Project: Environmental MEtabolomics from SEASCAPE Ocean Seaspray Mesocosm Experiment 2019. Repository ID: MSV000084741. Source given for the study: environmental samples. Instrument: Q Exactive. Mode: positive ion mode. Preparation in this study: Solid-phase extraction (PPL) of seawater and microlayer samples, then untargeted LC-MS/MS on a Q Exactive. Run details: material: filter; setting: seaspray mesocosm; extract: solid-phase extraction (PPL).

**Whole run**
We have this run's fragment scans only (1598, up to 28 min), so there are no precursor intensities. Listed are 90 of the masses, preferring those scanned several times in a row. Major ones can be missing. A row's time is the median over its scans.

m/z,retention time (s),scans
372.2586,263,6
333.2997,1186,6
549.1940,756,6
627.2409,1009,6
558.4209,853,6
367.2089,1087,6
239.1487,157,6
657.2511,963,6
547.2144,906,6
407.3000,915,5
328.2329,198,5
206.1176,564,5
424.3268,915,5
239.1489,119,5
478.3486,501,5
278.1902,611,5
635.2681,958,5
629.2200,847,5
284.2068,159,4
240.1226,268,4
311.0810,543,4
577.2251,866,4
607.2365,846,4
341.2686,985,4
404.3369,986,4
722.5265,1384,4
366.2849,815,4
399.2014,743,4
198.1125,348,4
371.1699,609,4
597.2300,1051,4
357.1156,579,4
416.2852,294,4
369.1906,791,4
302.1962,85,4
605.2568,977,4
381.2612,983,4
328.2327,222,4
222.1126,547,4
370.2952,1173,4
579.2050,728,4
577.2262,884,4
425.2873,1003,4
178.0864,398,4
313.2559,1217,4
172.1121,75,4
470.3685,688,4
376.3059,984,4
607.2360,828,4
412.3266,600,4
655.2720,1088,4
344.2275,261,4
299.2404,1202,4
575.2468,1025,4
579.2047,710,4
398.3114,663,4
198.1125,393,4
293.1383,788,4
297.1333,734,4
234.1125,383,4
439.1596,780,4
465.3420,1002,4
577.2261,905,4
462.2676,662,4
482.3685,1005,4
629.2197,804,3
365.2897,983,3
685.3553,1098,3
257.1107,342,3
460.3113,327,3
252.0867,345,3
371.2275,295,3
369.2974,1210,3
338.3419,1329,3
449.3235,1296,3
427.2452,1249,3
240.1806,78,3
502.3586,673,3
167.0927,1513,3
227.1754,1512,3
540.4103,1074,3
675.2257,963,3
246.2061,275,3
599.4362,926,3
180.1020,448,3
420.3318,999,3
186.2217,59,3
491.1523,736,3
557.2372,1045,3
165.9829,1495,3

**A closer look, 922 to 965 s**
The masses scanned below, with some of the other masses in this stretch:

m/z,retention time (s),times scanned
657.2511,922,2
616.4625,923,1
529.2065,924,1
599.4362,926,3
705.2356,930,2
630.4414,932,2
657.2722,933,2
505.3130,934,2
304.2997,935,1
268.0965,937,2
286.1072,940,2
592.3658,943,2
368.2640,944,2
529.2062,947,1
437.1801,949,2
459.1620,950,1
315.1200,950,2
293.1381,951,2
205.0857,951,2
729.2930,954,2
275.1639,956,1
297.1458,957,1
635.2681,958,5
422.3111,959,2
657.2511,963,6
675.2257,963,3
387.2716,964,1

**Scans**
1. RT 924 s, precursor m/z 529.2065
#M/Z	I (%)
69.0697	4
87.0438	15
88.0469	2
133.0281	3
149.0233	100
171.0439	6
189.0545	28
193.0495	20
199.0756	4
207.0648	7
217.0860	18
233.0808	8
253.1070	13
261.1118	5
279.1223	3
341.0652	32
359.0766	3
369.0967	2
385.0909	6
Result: Ion formula probably C28H33O10+. (p = 0.75).
Peaks: 87.0438: C4H7O2+; 149.0233: C8H5O3+; 171.0439: C11H7O2+; 189.0545: C11H9O3+; 193.0495: C10H9O4+; 199.0756: C13H11O2+; 207.0648: C11H11O4+; 217.0860: C13H13O3+; 233.0808: C13H13O4+; 253.1070: C13H17O5+; 261.1118: C15H17O4+; 341.0652: C18H13O7+; 385.0909: C20H17O8+

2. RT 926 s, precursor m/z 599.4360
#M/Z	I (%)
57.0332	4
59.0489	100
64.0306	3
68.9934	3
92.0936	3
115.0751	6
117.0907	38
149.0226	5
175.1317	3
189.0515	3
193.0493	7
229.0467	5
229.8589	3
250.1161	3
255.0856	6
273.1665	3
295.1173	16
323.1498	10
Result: Likely PPG (10), CC(O)COC(C)COC(C)COC(C)COC(C)COC(C)COC(C)COC(C)COC(C)COC(C)CO (C30H62O11, [M+H]+). (p = 0.70). Class: Organooxygen compounds.
Peaks: 57.0332: C3H5O+; 59.0489: C3H7O+; 115.0751: C6H11O2+; 117.0907: C6H13O2+; 149.0226: C8H5O3+; 193.0493: C10H9O4+; 255.0856: C12H15O6+
Ranked candidates for C30H62O11 [M+H]+: PPG (10), CC(O)COC(C)COC(C)COC(C)COC(C)COC(C)COC(C)COC(C)COC(C)COC(C)CO (0.70); CC(O)COC(C)COC(C)COC(C)COC(C)COCC(C)OCC(C)OCC(C)OCC(C)OCC(C)O (0.05); something else (0.25)

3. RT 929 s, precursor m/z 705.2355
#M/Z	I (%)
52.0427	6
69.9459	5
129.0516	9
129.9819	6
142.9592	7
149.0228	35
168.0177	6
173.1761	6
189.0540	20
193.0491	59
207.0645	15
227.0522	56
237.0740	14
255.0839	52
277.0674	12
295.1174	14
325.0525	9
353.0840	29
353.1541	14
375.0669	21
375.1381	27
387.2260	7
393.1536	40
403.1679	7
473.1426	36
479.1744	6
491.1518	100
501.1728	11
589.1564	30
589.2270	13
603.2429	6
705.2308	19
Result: Ion C32H42NaO16+, likely [M+Na]+ of C32H42O16; structure open. (p = 0.79).
Peaks: 129.0516: C4H10NaO3+; 149.0228: C8H5O3+; 189.0540: C11H9O3+; 193.0491: C10H9O4+; 207.0645: C11H11O4+; 227.0522: C8H12NaO6+; 237.0740: C10H14NaO5+; 255.0839: C10H16NaO6+; 277.0674: C12H14NaO6+; 295.1174: C15H19O6+; 325.0525: C12H14NaO9+; 353.0840: C14H18NaO9+; 353.1541: C25H21O2+; 375.1381: C27H19O2+; 393.1536: C20H25O8+; 491.1518: C22H28NaO11+; 501.1728: C24H30NaO10+; 589.2270: C30H37O12+; 603.2429: C31H39O12+; 705.2308: precursor

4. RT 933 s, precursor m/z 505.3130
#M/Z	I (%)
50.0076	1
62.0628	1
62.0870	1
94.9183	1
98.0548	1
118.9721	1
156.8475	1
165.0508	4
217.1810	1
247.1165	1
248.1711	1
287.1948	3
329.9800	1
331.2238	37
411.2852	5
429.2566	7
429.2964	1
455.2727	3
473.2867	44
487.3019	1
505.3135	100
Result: Neutral losses: CH4O to 473.2867.

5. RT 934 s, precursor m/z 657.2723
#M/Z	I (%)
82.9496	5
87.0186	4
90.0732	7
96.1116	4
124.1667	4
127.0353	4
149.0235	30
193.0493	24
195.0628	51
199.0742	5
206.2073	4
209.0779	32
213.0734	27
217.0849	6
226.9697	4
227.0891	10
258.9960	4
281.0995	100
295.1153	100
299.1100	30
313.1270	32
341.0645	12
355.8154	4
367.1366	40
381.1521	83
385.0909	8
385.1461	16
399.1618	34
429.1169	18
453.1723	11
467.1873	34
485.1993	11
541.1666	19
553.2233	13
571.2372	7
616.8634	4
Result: Ion C29H46NaO15+, likely [M+Na]+ of C29H46O15; structure open. (p = 0.94). Class: Carboxylic acids and derivatives.
Peaks: 149.0235: C8H5O3+; 193.0493: C10H9O4+; 195.0628: C8H12NaO4+; 199.0742: C13H11O2+; 209.0779: C9H14NaO4+; 213.0734: C8H14NaO5+; 217.0849: C13H13O3+; 227.0891: C9H16NaO5+; 281.0995: C12H18NaO6+; 295.1153: C13H20NaO6+; 299.1100: C12H20NaO7+; 313.1270: C15H21O7+; 341.0645: C18H13O7+; 367.1366: C16H24NaO8+; 381.1521: C17H26NaO8+; 385.1461: C16H26NaO9+; 399.1618: C17H28NaO9+; 453.1723: C20H30NaO10+; 467.1873: C21H32NaO10+; 485.1993: C21H34NaO11+; 553.2233: C25H38NaO12+
Ranked candidates for C29H46O15 [M+Na]+: COC(=O)CC(C)OC(=O)CC(C)OC(=O)CC(C)OC(=O)CC(C)OC(=O)CC(C)OC(=O)CC(C)OC(=O)CC(C)O (in silico) (0.18); something else (0.82)

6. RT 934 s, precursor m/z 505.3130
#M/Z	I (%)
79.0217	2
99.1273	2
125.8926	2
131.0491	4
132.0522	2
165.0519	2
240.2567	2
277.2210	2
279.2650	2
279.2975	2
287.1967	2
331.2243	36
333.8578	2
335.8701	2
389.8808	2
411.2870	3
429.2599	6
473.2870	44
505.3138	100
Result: Ion C27H46NaO7+, likely [M+Na]+ of C27H46O7; structure open. (p = 0.93).
Peaks: 131.0491: C9H7O+; 165.0519: C7H10NaO3+; 279.2650: C17H36NaO+; 331.2243: C19H32NaO3+; 411.2870: C25H40NaO3+ (loss of C2H6O4); 429.2599: C24H38NaO5+ (loss of C3H8O2); 473.2870: C26H42NaO6+ (loss of CH4O); 505.3138: precursor
Ranked candidates for C27H46O7 [M+Na]+: CC=CC(C)CCC(C)C1CC(O)CC(O)CC(C)=CC2OC(O)(CC(=O)O1)CC(OC)C2C (0.09); COC(=O)CC1OC(C(C)=CC=CC(C)CC2(C)OC2C(C)C(OC)C(C)O)C(C)CC1OC (0.04); something else (0.87)

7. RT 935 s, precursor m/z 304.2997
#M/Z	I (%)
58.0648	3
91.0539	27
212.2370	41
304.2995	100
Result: The ion is C21H38N+. (p = 1.00). Class: Benzene and substituted derivatives.
Peaks: 58.0648: C3H8N+; 91.0539: C7H7+; 212.2370: C14H30N+ (loss of C7H8); 304.2995: precursor

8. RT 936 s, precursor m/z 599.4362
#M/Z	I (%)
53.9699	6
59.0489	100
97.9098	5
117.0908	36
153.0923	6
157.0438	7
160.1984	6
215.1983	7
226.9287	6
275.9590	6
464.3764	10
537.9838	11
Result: Likely PPG (10), CC(O)COC(C)COC(C)COC(C)COC(C)COC(C)COC(C)COC(C)COC(C)COC(C)CO (C30H62O11, [M+H]+). (p = 0.81). Class: Organooxygen compounds.
Peaks: 59.0489: C3H7O+; 117.0908: C6H13O2+
Ranked candidates for C30H62O11 [M+H]+: PPG (10), CC(O)COC(C)COC(C)COC(C)COC(C)COC(C)COC(C)COC(C)COC(C)COC(C)CO (0.81); something else (0.19)

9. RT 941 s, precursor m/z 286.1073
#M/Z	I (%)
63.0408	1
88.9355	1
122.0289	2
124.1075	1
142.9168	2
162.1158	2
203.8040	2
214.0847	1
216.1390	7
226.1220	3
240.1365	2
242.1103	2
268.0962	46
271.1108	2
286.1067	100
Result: Ion C16H16NO4+, likely [M+H]+ of C16H15NO4; structure open. A better scan would help confirm this. (p = 0.89).
Peaks: 268.0962: C16H14NO3+ (loss of H2O); 286.1067: precursor
Ranked candidates for C16H15NO4 [M+H]+: Coumarin 343, O=C(O)c1cc2cc3c4c(c2oc1=O)CCCN4CCC3 (0.47); something else (0.53)

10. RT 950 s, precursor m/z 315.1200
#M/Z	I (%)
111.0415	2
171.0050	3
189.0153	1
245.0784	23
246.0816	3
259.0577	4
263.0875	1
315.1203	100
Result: Ion C16H20NaO5+, likely [M+Na]+ of C16H20O5; structure open. (p = 0.96). Class: Benzene and substituted derivatives.
Peaks: 111.0415: C4H8NaO2+; 245.0784: C12H14NaO4+ (loss of C4H6O); 259.0577: C12H12NaO5+ (loss of C4H8); 315.1203: precursor
Ranked candidates for C16H20O5 [M+Na]+: CCCCOC(=O)c1ccccc1C(=O)OCC1(C)CO1 (in silico) (0.08); 2-O-butanoyl 1-O-butyl benzene-1,2-dicarboxylate, CCCCOC(=O)c1ccccc1C(=O)OC(=O)CCC (0.07); something else (0.85)

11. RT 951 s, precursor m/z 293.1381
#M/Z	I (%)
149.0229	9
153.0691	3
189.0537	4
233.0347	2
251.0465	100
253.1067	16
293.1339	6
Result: Comes out with scan 10, and together they fit one molecule, C16H20O5, as [M+Na]+ there and [M+H]+ here. The ion is then C16H21O5+.

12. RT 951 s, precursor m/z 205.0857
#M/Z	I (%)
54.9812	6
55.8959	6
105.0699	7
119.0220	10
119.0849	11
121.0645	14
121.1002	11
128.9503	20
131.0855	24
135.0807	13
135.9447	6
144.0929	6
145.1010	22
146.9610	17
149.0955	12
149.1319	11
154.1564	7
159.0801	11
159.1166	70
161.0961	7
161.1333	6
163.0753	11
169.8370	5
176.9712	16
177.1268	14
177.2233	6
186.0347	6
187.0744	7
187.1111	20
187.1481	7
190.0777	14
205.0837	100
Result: Ion formula probably C12H13O3+.

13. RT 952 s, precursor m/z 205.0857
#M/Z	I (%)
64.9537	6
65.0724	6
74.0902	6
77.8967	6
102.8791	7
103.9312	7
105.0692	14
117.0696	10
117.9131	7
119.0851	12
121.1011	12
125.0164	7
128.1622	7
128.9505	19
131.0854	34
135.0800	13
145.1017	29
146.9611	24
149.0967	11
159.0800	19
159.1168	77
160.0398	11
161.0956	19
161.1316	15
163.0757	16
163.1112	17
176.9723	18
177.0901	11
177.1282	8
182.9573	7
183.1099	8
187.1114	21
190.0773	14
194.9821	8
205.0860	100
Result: Ion formula probably C12H13O3+.

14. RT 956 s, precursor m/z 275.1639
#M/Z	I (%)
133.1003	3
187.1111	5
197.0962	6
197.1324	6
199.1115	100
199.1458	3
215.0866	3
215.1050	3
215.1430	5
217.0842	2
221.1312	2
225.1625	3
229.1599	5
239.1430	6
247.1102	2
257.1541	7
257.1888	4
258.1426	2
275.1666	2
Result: Ion C17H23O3+, likely [M+H]+ of C17H22O3; structure open. (p = 0.90).
Peaks: 187.1111: C13H15O+ (loss of C4H8O2); 197.0962: C14H13O+; 197.1324: C15H17+ (loss of C2H6O3); 199.1115: C14H15O+ (loss of C3H8O2); 215.1430: C15H19O+ (loss of C2H4O2); 239.1430: C17H19O+ (loss of 2 H2O); 257.1541: C17H21O2+ (loss of H2O); 275.1666: precursor

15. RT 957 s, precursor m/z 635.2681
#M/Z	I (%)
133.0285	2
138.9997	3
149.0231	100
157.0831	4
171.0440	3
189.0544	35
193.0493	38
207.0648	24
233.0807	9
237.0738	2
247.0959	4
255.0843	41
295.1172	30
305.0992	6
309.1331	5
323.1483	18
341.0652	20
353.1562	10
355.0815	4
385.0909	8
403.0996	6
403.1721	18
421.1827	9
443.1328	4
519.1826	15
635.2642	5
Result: Ion C32H43O13+, likely [M+H]+ of C32H42O13; structure open. This ion alone may not settle the call. (p = 0.81).
Peaks: 149.0231: C8H5O3+; 189.0544: C11H9O3+; 193.0493: C10H9O4+; 207.0648: C11H11O4+; 233.0807: C13H13O4+; 247.0959: C14H15O4+; 295.1172: C15H19O6+; 309.1331: C16H21O6+; 323.1483: C17H23O6+; 341.0652: C18H13O7+; 355.0815: C19H15O7+; 385.0909: C20H17O8+; 443.1328: C23H23O9+; 635.2642: precursor

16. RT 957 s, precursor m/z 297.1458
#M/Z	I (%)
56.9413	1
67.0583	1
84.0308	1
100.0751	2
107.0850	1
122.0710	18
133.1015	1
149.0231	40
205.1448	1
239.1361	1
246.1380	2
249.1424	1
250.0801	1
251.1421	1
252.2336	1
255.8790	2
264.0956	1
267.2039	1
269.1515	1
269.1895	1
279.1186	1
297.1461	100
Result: Comes out with scan 14, and together they fit one molecule, C17H22O3, as [M+H]+ there and [M+Na]+ here. So this ion is probably C17H22NaO3+.
Peaks: 149.0231: C8H5O3+; 297.1461: precursor

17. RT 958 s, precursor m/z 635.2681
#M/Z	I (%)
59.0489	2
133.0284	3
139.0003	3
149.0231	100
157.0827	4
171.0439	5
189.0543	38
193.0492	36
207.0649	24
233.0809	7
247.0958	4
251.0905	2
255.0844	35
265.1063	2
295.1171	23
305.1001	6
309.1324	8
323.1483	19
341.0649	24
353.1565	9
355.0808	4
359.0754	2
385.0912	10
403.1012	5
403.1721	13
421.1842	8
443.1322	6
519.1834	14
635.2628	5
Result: Ion C32H43O13+, likely [M+H]+ of C32H42O13; structure open. This ion alone may not settle the call. (p = 0.75).
Peaks: 149.0231: C8H5O3+; 171.0439: C11H7O2+; 189.0543: C11H9O3+; 193.0492: C10H9O4+; 207.0649: C11H11O4+; 233.0809: C13H13O4+; 247.0958: C14H15O4+; 295.1171: C15H19O6+; 309.1324: C16H21O6+; 323.1483: C17H23O6+; 341.0649: C18H13O7+; 385.0912: C20H17O8+; 403.1012: C20H19O9+; 421.1842: C22H29O8+; 443.1322: C23H23O9+; 635.2628: precursor

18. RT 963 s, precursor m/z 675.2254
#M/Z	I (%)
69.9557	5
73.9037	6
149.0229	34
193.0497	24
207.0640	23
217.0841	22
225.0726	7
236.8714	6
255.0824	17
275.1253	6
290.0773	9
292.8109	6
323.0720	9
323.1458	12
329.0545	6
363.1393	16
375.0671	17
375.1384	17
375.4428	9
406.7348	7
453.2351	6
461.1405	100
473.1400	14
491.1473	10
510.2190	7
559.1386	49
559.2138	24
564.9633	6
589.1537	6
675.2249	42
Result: Ion C31H40NaO15+, likely [M+Na]+ of C31H40O15; structure open. (p = 0.77).
Peaks: 149.0229: C8H5O3+; 193.0497: C10H9O4+; 207.0640: C11H11O4+; 217.0841: C11H14NaO3+; 225.0726: C9H14NaO5+; 275.1253: C14H20NaO4+; 323.1458: C15H24NaO6+; 375.0671: C16H16NaO9+; 461.1405: C21H26NaO10+; 473.1400: C22H26NaO10+; 559.2138: C27H36NaO11+; 675.2249: precursor

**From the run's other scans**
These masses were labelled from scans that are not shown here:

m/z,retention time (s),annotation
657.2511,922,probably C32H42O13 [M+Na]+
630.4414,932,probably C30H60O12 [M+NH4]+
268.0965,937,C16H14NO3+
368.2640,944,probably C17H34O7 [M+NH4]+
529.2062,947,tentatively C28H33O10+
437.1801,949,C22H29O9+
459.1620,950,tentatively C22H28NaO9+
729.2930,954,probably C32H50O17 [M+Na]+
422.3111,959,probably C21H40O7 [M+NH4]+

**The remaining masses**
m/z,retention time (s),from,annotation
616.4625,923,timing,"probably [M+NH4]+ of the molecule that gives 599.4362 (likely PPG (10)), usually a lab contaminant"
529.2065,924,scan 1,tentatively C28H33O10+
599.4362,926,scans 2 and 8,"likely PPG (10), C30H62O11 [M+H]+, usually a lab contaminant"
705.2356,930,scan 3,probably C32H42O16 [M+Na]+
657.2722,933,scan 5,probably C29H46O15 [M+Na]+
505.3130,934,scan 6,probably C27H46O7 [M+Na]+
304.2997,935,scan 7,C21H38N+
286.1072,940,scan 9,probably C16H15NO4 [M+H]+
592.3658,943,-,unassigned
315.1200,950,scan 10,probably C16H20O5 [M+Na]+
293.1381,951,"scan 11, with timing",probably [M+H]+ of the molecule that gives 315.1200 (C16H20O5)
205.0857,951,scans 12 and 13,tentatively C12H13O3+
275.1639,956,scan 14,probably C17H22O3 [M+H]+
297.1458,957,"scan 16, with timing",probably [M+Na]+ of the molecule that gives 275.1639 (C17H22O3)
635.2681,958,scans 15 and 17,probably C32H42O13 [M+H]+
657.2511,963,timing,probably [M+Na]+ of the molecule that gives 635.2681 (C32H42O13)
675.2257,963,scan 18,probably C31H40O15 [M+Na]+
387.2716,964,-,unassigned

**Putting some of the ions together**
- At 926 s, 2 masses probably come from one molecule, likely PPG (10) (C30H62O11), usually a lab contaminant: 599.4362 [M+H]+ and 616.4625 [M+NH4]+.
- At 950 s, 2 masses probably come from one molecule, C16H20O5: 315.1200 [M+Na]+ and 293.1381 [M+H]+.
- At 956 s, 2 masses probably come from one molecule, C17H22O3: 275.1639 [M+H]+ and 297.1458 [M+Na]+.
- At 958 s, 2 masses probably come from one molecule, C32H42O13: 635.2681 [M+H]+ and 657.2511 [M+Na]+.